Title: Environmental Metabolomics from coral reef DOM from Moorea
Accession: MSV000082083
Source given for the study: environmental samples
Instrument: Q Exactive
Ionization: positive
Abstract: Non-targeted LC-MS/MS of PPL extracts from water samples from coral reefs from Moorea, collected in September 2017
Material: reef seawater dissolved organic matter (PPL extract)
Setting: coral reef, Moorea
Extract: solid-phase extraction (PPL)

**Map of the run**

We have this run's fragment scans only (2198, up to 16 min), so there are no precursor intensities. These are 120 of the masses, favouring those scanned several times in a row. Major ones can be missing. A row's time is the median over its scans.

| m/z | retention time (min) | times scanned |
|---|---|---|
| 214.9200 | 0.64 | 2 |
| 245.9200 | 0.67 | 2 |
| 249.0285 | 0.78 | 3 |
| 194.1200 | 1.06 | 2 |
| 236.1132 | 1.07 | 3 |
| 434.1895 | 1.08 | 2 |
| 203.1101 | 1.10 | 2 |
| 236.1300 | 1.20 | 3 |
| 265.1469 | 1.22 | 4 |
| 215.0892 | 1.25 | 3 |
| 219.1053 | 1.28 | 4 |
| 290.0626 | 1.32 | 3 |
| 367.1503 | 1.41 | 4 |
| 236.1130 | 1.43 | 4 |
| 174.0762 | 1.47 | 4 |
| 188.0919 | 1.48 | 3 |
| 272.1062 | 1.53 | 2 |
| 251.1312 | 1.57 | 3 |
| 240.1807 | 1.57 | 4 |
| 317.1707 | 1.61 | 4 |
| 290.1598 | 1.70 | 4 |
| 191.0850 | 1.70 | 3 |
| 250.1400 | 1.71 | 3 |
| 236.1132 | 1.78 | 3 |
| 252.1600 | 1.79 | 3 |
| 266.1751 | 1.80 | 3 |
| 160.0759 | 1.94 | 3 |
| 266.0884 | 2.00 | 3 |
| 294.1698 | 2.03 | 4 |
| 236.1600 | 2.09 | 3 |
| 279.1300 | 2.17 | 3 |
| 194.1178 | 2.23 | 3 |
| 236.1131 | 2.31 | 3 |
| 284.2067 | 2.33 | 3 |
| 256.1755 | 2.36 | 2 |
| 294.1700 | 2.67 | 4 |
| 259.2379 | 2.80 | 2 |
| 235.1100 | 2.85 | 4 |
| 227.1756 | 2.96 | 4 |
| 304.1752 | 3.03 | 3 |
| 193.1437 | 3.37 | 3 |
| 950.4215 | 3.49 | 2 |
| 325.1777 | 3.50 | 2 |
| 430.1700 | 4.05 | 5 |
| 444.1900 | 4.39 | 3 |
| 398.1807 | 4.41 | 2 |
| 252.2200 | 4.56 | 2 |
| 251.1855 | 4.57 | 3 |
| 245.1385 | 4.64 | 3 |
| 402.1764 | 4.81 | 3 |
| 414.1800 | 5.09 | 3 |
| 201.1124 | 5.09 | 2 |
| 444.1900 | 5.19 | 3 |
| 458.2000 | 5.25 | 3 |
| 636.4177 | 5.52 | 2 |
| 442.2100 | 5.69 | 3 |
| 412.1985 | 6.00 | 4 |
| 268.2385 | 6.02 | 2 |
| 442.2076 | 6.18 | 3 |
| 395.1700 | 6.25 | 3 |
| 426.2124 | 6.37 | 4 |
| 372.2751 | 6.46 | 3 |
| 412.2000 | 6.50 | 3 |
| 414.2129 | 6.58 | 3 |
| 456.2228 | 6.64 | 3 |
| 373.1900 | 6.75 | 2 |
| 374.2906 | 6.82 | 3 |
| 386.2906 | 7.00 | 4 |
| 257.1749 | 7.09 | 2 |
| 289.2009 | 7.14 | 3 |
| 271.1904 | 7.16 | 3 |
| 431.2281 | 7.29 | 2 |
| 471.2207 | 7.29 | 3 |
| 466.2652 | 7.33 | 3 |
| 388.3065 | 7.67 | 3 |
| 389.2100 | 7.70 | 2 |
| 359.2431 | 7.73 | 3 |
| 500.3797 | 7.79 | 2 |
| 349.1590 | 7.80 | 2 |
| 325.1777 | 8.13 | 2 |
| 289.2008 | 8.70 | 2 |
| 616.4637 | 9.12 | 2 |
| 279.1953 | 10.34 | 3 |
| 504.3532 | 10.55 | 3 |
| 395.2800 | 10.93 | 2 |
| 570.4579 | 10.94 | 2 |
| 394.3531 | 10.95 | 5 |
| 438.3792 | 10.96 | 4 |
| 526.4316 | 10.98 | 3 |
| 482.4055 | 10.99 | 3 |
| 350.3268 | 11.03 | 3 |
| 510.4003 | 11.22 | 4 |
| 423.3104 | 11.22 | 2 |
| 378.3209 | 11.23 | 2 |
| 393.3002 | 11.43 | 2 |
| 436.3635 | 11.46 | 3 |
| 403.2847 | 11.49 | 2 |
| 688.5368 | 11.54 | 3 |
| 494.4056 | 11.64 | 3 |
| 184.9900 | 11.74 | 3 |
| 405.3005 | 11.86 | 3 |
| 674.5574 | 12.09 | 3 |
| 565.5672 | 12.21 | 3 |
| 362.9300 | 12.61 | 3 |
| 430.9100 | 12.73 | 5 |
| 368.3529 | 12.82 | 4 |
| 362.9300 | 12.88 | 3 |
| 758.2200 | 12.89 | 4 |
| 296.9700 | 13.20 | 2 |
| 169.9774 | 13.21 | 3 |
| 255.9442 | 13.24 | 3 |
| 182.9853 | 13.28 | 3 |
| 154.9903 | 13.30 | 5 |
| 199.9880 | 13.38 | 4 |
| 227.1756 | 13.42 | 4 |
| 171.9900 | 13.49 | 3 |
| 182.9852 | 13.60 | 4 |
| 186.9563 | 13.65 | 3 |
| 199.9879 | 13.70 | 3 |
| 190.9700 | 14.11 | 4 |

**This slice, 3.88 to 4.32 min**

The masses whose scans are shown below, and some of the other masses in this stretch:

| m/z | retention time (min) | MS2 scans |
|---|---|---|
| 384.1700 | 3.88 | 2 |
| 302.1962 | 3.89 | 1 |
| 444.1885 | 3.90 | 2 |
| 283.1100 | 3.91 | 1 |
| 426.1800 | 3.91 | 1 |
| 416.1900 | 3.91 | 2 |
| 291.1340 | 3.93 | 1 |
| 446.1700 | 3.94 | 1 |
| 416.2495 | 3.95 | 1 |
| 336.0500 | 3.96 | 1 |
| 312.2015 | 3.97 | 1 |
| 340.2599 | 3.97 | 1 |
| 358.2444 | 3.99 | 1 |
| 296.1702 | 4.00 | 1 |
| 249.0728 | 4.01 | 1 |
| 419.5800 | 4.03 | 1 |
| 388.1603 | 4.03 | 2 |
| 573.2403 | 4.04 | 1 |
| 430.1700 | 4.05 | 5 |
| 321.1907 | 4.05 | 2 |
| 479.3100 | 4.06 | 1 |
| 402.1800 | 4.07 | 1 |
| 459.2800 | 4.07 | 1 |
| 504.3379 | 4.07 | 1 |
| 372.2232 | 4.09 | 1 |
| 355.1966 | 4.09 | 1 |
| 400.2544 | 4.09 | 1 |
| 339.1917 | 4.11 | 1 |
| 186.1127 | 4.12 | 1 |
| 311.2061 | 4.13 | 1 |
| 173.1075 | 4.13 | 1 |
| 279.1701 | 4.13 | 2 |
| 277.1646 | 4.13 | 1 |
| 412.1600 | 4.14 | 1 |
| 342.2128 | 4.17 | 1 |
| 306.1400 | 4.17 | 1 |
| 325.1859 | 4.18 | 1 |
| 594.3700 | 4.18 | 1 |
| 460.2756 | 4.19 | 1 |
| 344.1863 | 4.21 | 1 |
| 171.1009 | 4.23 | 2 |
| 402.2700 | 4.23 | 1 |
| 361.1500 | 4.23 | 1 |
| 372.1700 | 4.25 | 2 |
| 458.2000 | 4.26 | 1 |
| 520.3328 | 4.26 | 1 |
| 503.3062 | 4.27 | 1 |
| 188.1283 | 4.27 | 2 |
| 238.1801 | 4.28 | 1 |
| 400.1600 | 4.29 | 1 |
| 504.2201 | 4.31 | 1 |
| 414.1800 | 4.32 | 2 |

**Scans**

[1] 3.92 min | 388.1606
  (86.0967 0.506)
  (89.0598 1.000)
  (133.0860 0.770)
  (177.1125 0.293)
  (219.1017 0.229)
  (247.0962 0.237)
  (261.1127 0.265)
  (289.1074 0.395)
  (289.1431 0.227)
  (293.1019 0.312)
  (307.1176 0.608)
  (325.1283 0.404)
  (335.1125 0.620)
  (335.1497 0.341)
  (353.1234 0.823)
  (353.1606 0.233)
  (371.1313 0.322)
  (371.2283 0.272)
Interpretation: Ion formula C17H26NO9+; adduct and structure open. (p = 1.00).
Peaks: 89.0598 C4H9O2+ | 133.0860 C6H13O3+ | 177.1125 C8H17O4+ | 219.1017 C13H15O3+ | 247.0962 C14H15O4+ | 261.1127 C15H17O4+ | 289.1074 C16H17O5+ | 293.1019 C15H17O6+ | 307.1176 C16H19O6+ | 325.1283 C16H21O7+ | 335.1125 C17H19O7+ | 353.1234 C17H21O8+

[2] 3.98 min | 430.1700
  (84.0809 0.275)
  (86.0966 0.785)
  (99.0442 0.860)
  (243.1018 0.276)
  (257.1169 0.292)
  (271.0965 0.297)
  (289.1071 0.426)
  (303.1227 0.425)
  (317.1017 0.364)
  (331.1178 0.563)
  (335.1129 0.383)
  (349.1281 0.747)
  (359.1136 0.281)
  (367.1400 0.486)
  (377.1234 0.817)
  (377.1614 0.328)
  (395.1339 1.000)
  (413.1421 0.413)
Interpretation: Ion formula C19H28NO10+; adduct and structure open. (p = 1.00).
Peaks: 99.0442 C5H7O2+ | 257.1169 C16H17O3+ | 271.0965 C16H15O4+ | 289.1071 C16H17O5+ | 303.1227 C17H19O5+ | 317.1017 C17H17O6+ | 331.1178 C18H19O6+ | 335.1129 C17H19O7+ | 349.1281 C18H21O7+ | 359.1136 C19H19O7+ | 367.1400 C18H23O8+ | 377.1234 C19H21O8+ | 395.1339 C19H23O9+

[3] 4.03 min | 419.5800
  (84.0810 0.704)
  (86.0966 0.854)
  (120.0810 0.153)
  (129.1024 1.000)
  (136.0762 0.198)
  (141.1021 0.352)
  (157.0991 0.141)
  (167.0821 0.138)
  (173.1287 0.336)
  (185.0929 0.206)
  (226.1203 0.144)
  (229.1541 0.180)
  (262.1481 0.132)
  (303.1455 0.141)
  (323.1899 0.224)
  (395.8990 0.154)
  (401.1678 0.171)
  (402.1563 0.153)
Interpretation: Fragments with one fitting formula: 173.1287 C8H17N2O2+, 167.0821 C8H11N2O2+, 141.1021 C7H13N2O+, 136.0762 C8H10NO+, 129.1024 C6H13N2O+, 120.0810 C8H10N+, 86.0966 C5H12N+, 84.0810 C5H10N+. Often a marker: 136.0762 (tyrosine immonium), 120.0810 (phenylalanine immonium), 86.0966 (leucine or isoleucine immonium); isomers are possible. Formula: undetermined. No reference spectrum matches.

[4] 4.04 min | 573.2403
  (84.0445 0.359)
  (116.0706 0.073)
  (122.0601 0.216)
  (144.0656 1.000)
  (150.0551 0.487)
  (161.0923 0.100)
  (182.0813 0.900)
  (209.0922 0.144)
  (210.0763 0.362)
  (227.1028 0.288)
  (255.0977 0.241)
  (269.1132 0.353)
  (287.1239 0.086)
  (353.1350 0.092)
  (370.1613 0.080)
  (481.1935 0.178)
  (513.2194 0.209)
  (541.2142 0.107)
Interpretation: Ion formula C24H37N4O12+; adduct and structure open. (p = 0.91). Class: Carboxylic acids and derivatives.
Peaks: 84.0445 C4H6NO+ | 116.0706 C5H10NO2+ | 122.0601 C7H8NO+ | 144.0656 C6H10NO3+ | 150.0551 C8H8NO2+ | 161.0923 C6H13N2O3+ | 182.0813 C9H12NO3+ | 209.0922 C10H13N2O3+ | 210.0763 C10H12NO4+ | 227.1028 C10H15N2O4+ | 255.0977 C11H15N2O5+ | 269.1132 C12H17N2O5+ | 287.1239 C12H19N2O6+ | 353.1350 C16H21N2O7+ | 370.1613 C16H24N3O7+ | 481.1935 C21H29N4O9+ | 513.2194 C22H33N4O10+ | 541.2142 C23H33N4O11+

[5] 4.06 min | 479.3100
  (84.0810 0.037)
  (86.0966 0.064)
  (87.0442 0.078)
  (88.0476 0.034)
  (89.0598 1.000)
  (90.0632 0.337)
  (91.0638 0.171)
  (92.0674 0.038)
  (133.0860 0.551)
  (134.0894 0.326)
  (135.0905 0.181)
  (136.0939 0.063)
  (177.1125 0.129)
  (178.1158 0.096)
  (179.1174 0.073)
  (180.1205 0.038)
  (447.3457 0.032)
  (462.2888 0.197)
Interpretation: Fragments with one fitting formula: 133.0860 C6H13O3+, 89.0598 C4H9O2+, 87.0442 C4H7O2+, 86.0966 C5H12N+. Often a marker: 133.0860 (polyethylene glycol unit), 89.0598 (polyethylene glycol unit); isomers are possible. Formula: undetermined. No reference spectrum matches.

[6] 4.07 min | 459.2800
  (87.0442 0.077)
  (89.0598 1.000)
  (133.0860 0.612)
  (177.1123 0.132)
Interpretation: Ion formula C20H43O11+; adduct and structure open. (p = 0.99). Class: Organooxygen compounds.
Peaks: 87.0442 C4H7O2+ | 89.0598 C4H9O2+ | 133.0860 C6H13O3+ | 177.1123 C8H17O4+

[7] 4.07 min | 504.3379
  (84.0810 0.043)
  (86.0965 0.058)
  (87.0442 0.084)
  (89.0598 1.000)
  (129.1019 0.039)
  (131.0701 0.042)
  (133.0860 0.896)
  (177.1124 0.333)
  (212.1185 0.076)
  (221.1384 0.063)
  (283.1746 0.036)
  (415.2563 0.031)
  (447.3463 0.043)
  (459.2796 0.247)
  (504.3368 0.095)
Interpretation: Tentatively CCOCCOCCOCCOCCOCCOCCOCCOCCOCCOCCO (C22H46O11, [M+NH4]+). (p = 0.63). Class: Organooxygen compounds.
Peaks: 87.0442 C4H7O2+ | 89.0598 C4H9O2+ | 131.0701 C6H11O3+ | 133.0860 C6H13O3+ | 177.1124 C8H17O4+ | 221.1384 C10H21O5+ | 459.2796 C20H43O11+ | 504.3368 C22H50NO11+ (precursor)
Candidates for C22H46O11 [M+NH4]+, with the chance of each: CCOCCOCCOCCOCCOCCOCCOCCOCCOCCOCCO, p=0.63 | OCCOCCOCCOCCOCCCCOCCOCCOCCOCCOCCO, p=0.03 | something else, p=0.34

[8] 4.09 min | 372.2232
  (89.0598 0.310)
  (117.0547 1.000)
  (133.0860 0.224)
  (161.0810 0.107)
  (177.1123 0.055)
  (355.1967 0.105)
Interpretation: [M+NH4]+ of C15H30O9, probably COC(=O)COCCOCCOCCOCCOCCOCCO. (p = 0.73). Class: Carboxylic acids and derivatives.
Peaks: 89.0598 C4H9O2+ | 117.0547 C5H9O3+ | 133.0860 C6H13O3+ | 161.0810 C7H13O4+ | 177.1123 C8H17O4+ | 355.1967 C15H31O9+
Candidates for C15H30O9 [M+NH4]+, with the chance of each: COC(=O)COCCOCCOCCOCCOCCOCCO, p=0.73 | O=C(O)CCOCCOCCOCCOCCOCCOCCO, p=0.05 | something else, p=0.22

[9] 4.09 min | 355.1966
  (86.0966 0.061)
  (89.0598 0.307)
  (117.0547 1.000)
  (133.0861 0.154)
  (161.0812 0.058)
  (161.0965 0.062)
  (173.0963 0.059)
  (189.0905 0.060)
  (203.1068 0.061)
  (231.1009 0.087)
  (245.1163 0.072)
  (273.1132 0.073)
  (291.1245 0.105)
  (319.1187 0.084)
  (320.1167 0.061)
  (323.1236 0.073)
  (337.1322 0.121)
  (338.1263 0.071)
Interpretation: Appears at about the same time as scan 8, and together they fit one molecule, C15H30O9, as [M+NH4]+ there and [M+H]+ here. [M+H]+ of C15H30O9; a weak lead is COC(=O)COCCOCCOCCOCCOCCOCCO or something close to it. (p = 0.51). Class: Carboxylic acids and derivatives.
Peaks: 89.0598 C4H9O2+ | 117.0547 C5H9O3+ | 133.0861 C6H13O3+ | 161.0812 C7H13O4+ | 161.0965 C11H13O+ | 173.0963 C12H13O+ | 189.0905 C12H13O2+
Candidates for C15H30O9 [M+H]+, with the chance of each: COC(=O)COCCOCCOCCOCCOCCOCCO, p=0.27 | something else, p=0.73

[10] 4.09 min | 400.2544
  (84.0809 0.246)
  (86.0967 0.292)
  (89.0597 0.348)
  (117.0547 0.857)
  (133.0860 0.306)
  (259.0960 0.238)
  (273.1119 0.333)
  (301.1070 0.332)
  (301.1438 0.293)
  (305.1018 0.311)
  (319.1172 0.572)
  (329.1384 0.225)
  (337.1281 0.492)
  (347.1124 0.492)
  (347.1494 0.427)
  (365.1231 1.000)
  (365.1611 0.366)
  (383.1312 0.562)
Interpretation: Ion formula C17H38NO9+; adduct and structure open. Much of the strong signal is not assigned to this ion.

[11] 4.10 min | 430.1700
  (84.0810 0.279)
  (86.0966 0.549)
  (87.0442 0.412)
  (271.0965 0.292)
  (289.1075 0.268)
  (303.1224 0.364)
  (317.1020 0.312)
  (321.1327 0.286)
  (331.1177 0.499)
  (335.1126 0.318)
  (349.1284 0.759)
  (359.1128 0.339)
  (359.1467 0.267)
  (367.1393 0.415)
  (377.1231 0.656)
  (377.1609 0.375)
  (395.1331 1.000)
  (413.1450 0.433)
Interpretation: Ion formula C19H28NO10+; adduct and structure open. (p = 1.00).
Peaks: 87.0442 C4H7O2+ | 271.0965 C16H15O4+ | 289.1075 C16H17O5+ | 303.1224 C17H19O5+ | 317.1020 C17H17O6+ | 321.1327 C17H21O6+ | 331.1177 C18H19O6+ | 335.1126 C17H19O7+ | 349.1284 C18H21O7+ | 359.1128 C19H19O7+ | 367.1393 C18H23O8+ | 377.1231 C19H21O8+ | 395.1331 C19H23O9+ | 413.1450 C19H25O10+

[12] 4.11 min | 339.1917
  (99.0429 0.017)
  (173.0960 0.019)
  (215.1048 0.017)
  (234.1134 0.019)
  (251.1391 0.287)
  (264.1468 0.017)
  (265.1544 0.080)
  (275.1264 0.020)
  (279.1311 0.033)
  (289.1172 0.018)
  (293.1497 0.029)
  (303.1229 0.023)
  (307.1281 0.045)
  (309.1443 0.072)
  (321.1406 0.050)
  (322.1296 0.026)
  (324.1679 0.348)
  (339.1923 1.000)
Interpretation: Best ion formula, uncertain: C17H27N2O5+. This scan alone may not settle the call. (p = 0.77).
Peaks: 173.0960 C12H13O+ | 234.1134 C13H16NO3+ | 251.1391 C13H19N2O3+ | 265.1544 C14H21N2O3+ | 293.1497 C15H21N2O4+ | 309.1443 C15H21N2O5+ | 324.1679 C16H24N2O5+• | 339.1923 C17H27N2O5+ (precursor)

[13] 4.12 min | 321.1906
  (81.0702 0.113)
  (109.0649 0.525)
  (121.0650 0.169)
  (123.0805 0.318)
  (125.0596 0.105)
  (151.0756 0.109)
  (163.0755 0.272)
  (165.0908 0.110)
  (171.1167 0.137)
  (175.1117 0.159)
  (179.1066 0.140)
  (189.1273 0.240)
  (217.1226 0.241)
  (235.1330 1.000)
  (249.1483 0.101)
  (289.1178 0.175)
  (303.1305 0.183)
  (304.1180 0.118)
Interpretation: Formula candidates: C15H29O7+, score 0.72. The first would be C15H28O7 as [M+H]+. If C15H29O7+: fragments: 249.1483 C15H21O3+, 235.1330 C14H19O3+, 217.1226 C14H17O2+, 189.1273 C13H17O+, 175.1117 C12H15O+, 171.1167 C13H15+, 165.0908 C10H13O2+, 163.0755 C10H11O2+, 151.0756 C9H11O2+, 125.0596 C7H9O2+, 123.0805 C8H11O+, 121.0650 C8H9O+, 109.0649 C7H9O+, 81.0702 C6H9+. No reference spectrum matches.

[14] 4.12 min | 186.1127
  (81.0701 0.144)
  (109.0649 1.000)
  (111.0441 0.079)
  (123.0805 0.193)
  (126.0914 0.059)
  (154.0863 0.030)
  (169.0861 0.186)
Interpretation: C9H16NO3+; most likely C9H12O3 as [M+NH4]+. No structure assigned. (p = 0.96).
Peaks: 81.0701 C6H9+ | 109.0649 C7H9O+ | 111.0441 C6H7O2+ | 123.0805 C8H11O+ | 169.0861 C9H13O3+
Candidates for C9H12O3 [M+NH4]+, with the chance of each: 3-methyl-2-(3-oxobutyl)-2H-furan-5-one, CC(=O)CCC1OC(=O)C=C1C, p=0.08 | 3,5-dimethyl-5-(2-oxopropyl)furan-2-one, CC(=O)CC1(C)C=C(C)C(=O)O1, p=0.03 | something else, p=0.89

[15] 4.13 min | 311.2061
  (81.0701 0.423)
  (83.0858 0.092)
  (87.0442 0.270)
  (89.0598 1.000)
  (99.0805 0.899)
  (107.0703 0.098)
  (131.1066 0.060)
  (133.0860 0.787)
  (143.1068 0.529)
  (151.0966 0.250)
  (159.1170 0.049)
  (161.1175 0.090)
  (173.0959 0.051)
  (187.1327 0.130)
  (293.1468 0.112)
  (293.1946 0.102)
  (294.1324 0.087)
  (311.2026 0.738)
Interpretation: Neutral losses: H2O to 293.1946. Formula candidates: C14H31O7+, score 0.82. The first would be C14H30O7 as [M+H]+. If C14H31O7+: fragments: 161.1175 C8H17O3+, 159.1170 C12H15+, 151.0966 C6H15O4+, 143.1068 C8H15O2+, 133.0860 C6H13O3+, 131.1066 C7H15O2+, 107.0703 C4H11O3+, 99.0805 C6H11O+, 89.0598 C4H9O2+, 87.0442 C4H7O2+, 83.0858 C6H11+, 81.0701 C6H9+. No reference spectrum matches.

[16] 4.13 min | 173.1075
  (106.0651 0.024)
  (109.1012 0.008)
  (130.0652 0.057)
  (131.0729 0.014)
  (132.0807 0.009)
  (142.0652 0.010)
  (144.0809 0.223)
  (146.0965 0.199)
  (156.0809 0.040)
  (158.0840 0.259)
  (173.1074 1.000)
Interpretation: Ion formula C11H13N2+; adduct and structure open. (p = 1.00).
Peaks: 106.0651 C7H8N+ | 130.0652 C9H8N+ | 144.0809 C10H10N+ | 146.0965 C10H12N+ | 156.0809 C11H10N+ | 158.0840 C10H10N2+• | 173.1074 C11H13N2+ (precursor)

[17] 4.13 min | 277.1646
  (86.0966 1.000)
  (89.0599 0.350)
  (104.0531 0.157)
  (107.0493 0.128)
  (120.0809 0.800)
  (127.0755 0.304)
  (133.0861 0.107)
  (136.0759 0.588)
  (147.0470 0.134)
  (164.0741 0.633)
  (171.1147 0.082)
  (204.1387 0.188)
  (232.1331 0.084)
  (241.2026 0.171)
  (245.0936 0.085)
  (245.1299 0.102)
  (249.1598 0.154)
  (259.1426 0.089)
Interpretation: Fragments with one fitting formula: 136.0759 C8H10NO+, 133.0861 C6H13O3+, 127.0755 C7H11O2+, 120.0809 C8H10N+, 89.0599 C4H9O2+, 86.0966 C5H12N+. Often a marker: 136.0759 (tyrosine immonium), 120.0809 (phenylalanine immonium), 89.0599 (polyethylene glycol unit); isomers are possible. Formula: undetermined. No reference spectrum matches.

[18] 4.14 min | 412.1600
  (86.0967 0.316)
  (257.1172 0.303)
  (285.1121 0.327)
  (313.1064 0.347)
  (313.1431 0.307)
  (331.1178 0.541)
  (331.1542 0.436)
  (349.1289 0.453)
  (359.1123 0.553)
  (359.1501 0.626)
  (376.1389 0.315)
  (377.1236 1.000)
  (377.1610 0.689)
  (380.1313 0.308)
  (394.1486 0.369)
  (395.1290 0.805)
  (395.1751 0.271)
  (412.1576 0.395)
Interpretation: Ion formula C19H26NO9+; adduct and structure open. (p = 0.99).
Peaks: 257.1172 C16H17O3+ | 285.1121 C17H17O4+ | 313.1064 C18H17O5+ | 331.1178 C18H19O6+ | 349.1289 C18H21O7+ | 359.1123 C19H19O7+ | 376.1389 C19H22NO7+ | 377.1236 C19H21O8+ | 394.1486 C19H24NO8+ | 412.1576 C19H26NO9+ (precursor)

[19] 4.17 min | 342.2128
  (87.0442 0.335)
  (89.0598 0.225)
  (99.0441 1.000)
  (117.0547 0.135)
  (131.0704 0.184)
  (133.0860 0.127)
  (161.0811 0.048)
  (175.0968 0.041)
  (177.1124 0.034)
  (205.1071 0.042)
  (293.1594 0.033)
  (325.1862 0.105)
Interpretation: C14H32NO8+; most likely C14H28O8 as [M+NH4]+. No structure assigned. (p = 0.99).
Peaks: 87.0442 C4H7O2+ | 89.0598 C4H9O2+ | 99.0441 C5H7O2+ | 117.0547 C5H9O3+ | 131.0704 C6H11O3+ | 133.0860 C6H13O3+ | 161.0811 C7H13O4+ | 175.0968 C8H15O4+ | 325.1862 C14H29O8+
Candidates for C14H28O8 [M+NH4]+, with the chance of each: COC(=O)CCOCCOCCOCCOCCOCCO, p=0.23 | something else, p=0.77

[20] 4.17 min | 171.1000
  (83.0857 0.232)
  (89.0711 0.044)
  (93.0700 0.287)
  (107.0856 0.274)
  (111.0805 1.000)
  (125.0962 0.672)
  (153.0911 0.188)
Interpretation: Fragments with one fitting formula: 125.0962 C8H13O+, 111.0805 C7H11O+, 107.0856 C8H11+, 93.0700 C7H9+, 83.0857 C6H11+. Formula: undetermined. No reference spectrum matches.

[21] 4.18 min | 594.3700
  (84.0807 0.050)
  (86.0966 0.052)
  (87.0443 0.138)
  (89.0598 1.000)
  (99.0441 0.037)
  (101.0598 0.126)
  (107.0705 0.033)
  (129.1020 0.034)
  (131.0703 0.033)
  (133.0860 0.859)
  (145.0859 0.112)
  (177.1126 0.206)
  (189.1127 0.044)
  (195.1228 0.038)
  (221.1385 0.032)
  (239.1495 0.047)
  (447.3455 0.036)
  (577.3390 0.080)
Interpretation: Ion formula C25H56NO14+; adduct and structure open. (p = 0.99). Class: Glycerolipids.
Peaks: 87.0443 C4H7O2+ | 89.0598 C4H9O2+ | 101.0598 C5H9O2+ | 133.0860 C6H13O3+ | 145.0859 C7H13O3+ | 177.1126 C8H17O4+ | 189.1127 C9H17O4+ | 239.1495 C10H23O6+

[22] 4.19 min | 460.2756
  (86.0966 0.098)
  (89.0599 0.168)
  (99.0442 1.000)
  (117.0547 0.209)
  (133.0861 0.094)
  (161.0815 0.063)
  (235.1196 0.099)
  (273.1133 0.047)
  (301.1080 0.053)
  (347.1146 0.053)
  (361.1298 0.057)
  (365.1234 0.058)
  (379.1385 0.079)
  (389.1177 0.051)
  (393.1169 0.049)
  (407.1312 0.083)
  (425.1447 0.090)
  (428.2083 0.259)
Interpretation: C19H42NO11+; most likely C19H38O11 as [M+NH4]+. No structure assigned. (p = 0.95).
Peaks: 89.0599 C4H9O2+ | 99.0442 C5H7O2+ | 117.0547 C5H9O3+ | 133.0861 C6H13O3+ | 161.0815 C7H13O4+
Candidates for C19H38O11 [M+NH4]+, with the chance of each: O=C(O)CCOCCOCCOCCOCCOCCOCCOCCOCCO, p=0.10 | something else, p=0.90

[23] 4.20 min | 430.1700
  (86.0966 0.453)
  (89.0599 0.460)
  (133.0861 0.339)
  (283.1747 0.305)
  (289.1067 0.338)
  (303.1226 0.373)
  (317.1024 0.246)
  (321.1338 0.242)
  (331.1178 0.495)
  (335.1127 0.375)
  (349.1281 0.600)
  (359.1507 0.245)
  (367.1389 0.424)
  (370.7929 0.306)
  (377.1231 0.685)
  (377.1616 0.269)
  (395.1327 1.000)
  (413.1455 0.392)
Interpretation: Ion formula C19H28NO10+; adduct and structure open. (p = 0.91).
Peaks: 89.0599 C4H9O2+ | 133.0861 C6H13O3+ | 289.1067 C16H17O5+ | 303.1226 C17H19O5+ | 317.1024 C17H17O6+ | 321.1338 C17H21O6+ | 331.1178 C18H19O6+ | 335.1127 C17H19O7+ | 349.1281 C18H21O7+ | 367.1389 C18H23O8+ | 377.1231 C19H21O8+ | 395.1327 C19H23O9+ | 413.1455 C19H25O10+

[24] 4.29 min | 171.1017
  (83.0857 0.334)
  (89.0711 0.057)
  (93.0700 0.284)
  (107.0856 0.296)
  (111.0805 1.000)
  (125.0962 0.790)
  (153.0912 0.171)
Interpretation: Ion formula C9H15O3+; adduct and structure open. (p = 1.00). Class: Lactones.
Peaks: 83.0857 C6H11+ | 93.0700 C7H9+ | 107.0856 C8H11+ | 111.0805 C7H11O+ | 125.0962 C8H13O+ | 153.0912 C9H13O2+

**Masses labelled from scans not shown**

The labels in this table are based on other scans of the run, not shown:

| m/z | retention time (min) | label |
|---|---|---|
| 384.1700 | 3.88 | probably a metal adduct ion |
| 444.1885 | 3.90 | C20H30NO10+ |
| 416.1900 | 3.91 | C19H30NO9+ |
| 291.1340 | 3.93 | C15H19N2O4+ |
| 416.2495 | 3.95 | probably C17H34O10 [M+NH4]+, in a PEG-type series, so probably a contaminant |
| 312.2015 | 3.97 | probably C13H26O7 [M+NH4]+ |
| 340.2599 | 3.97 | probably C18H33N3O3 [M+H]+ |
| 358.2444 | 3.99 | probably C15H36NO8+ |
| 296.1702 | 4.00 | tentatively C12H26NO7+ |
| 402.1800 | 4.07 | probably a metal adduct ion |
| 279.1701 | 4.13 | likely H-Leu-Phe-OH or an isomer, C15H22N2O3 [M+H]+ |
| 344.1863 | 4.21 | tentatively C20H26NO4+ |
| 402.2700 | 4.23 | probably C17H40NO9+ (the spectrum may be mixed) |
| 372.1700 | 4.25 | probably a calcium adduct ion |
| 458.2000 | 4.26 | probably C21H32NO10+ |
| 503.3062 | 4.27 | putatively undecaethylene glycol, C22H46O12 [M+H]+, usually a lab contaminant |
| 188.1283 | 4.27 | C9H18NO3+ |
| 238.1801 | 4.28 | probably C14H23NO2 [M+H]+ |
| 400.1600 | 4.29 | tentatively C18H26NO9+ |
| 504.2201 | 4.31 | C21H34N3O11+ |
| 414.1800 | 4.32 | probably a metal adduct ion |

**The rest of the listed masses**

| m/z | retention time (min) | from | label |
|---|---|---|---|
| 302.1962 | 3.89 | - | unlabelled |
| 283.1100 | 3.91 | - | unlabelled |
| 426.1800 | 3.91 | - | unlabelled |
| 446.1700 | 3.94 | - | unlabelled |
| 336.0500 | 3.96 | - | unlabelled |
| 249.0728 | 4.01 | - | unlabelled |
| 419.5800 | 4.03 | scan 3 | unlabelled |
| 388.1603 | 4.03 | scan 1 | C17H26NO9+ |
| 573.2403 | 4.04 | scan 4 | C24H37N4O12+ |
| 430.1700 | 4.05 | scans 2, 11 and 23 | C19H28NO10+ |
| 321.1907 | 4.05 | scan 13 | unlabelled |
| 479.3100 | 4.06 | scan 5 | unlabelled |
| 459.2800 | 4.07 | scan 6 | C20H43O11+, in a PEG-type series, so probably a contaminant |
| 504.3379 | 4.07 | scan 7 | tentatively CCOCCOCCOCCOCCOCCOCCOCCOCCOCCOCCO, C22H46O11 [M+NH4]+, usually a lab contaminant |
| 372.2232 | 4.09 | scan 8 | likely COC(=O)COCCOCCOCCOCCOCCOCCO, C15H30O9 [M+NH4]+, usually a lab contaminant |
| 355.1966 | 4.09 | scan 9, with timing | probably [M+H]+ of the molecule that gives 372.2232 (likely COC(=O)COCCOCCOCCOCCOCCOCCO), usually a lab contaminant |
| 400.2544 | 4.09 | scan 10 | probably C17H38NO9+ (the spectrum may be mixed) |
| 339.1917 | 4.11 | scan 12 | tentatively C17H27N2O5+ |
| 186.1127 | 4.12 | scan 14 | probably C9H12O3 [M+NH4]+ |
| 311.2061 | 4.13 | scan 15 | unlabelled |
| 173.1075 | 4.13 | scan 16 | C11H13N2+ |
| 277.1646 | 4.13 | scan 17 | unlabelled |
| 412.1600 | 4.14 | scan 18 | C19H26NO9+ |
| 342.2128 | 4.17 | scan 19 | probably C14H28O8 [M+NH4]+, in a PEG-type series, so probably a contaminant |
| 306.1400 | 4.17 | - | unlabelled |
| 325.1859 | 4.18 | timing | probably [M+H]+ of the molecule that gives 342.2128 (C14H28O8), in a PEG-type series, so probably a contaminant |
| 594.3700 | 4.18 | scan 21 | C25H56NO14+ |
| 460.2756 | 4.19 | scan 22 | probably C19H38O11 [M+NH4]+, in a PEG-type series, so probably a contaminant |
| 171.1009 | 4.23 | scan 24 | C9H15O3+ |
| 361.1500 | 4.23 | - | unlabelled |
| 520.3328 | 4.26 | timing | probably [M+NH4]+ of the molecule that gives 503.3062 (putatively undecaethylene glycol), usually a lab contaminant |

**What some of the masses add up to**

- At 4.09 min, 2 masses probably come from one molecule, likely COC(=O)COCCOCCOCCOCCOCCOCCO (C15H30O9), usually a lab contaminant: 372.2232 [M+NH4]+ and 355.1966 [M+H]+.
- At 4.17 min, 2 masses probably come from one molecule, C14H28O8, in a PEG-type series, so probably a contaminant: 342.2128 [M+NH4]+ and 325.1859 [M+H]+.
- At 4.27 min, 2 masses probably come from one molecule, putatively undecaethylene glycol (C22H46O12), usually a lab contaminant: 503.3062 [M+H]+ and 520.3328 [M+NH4]+.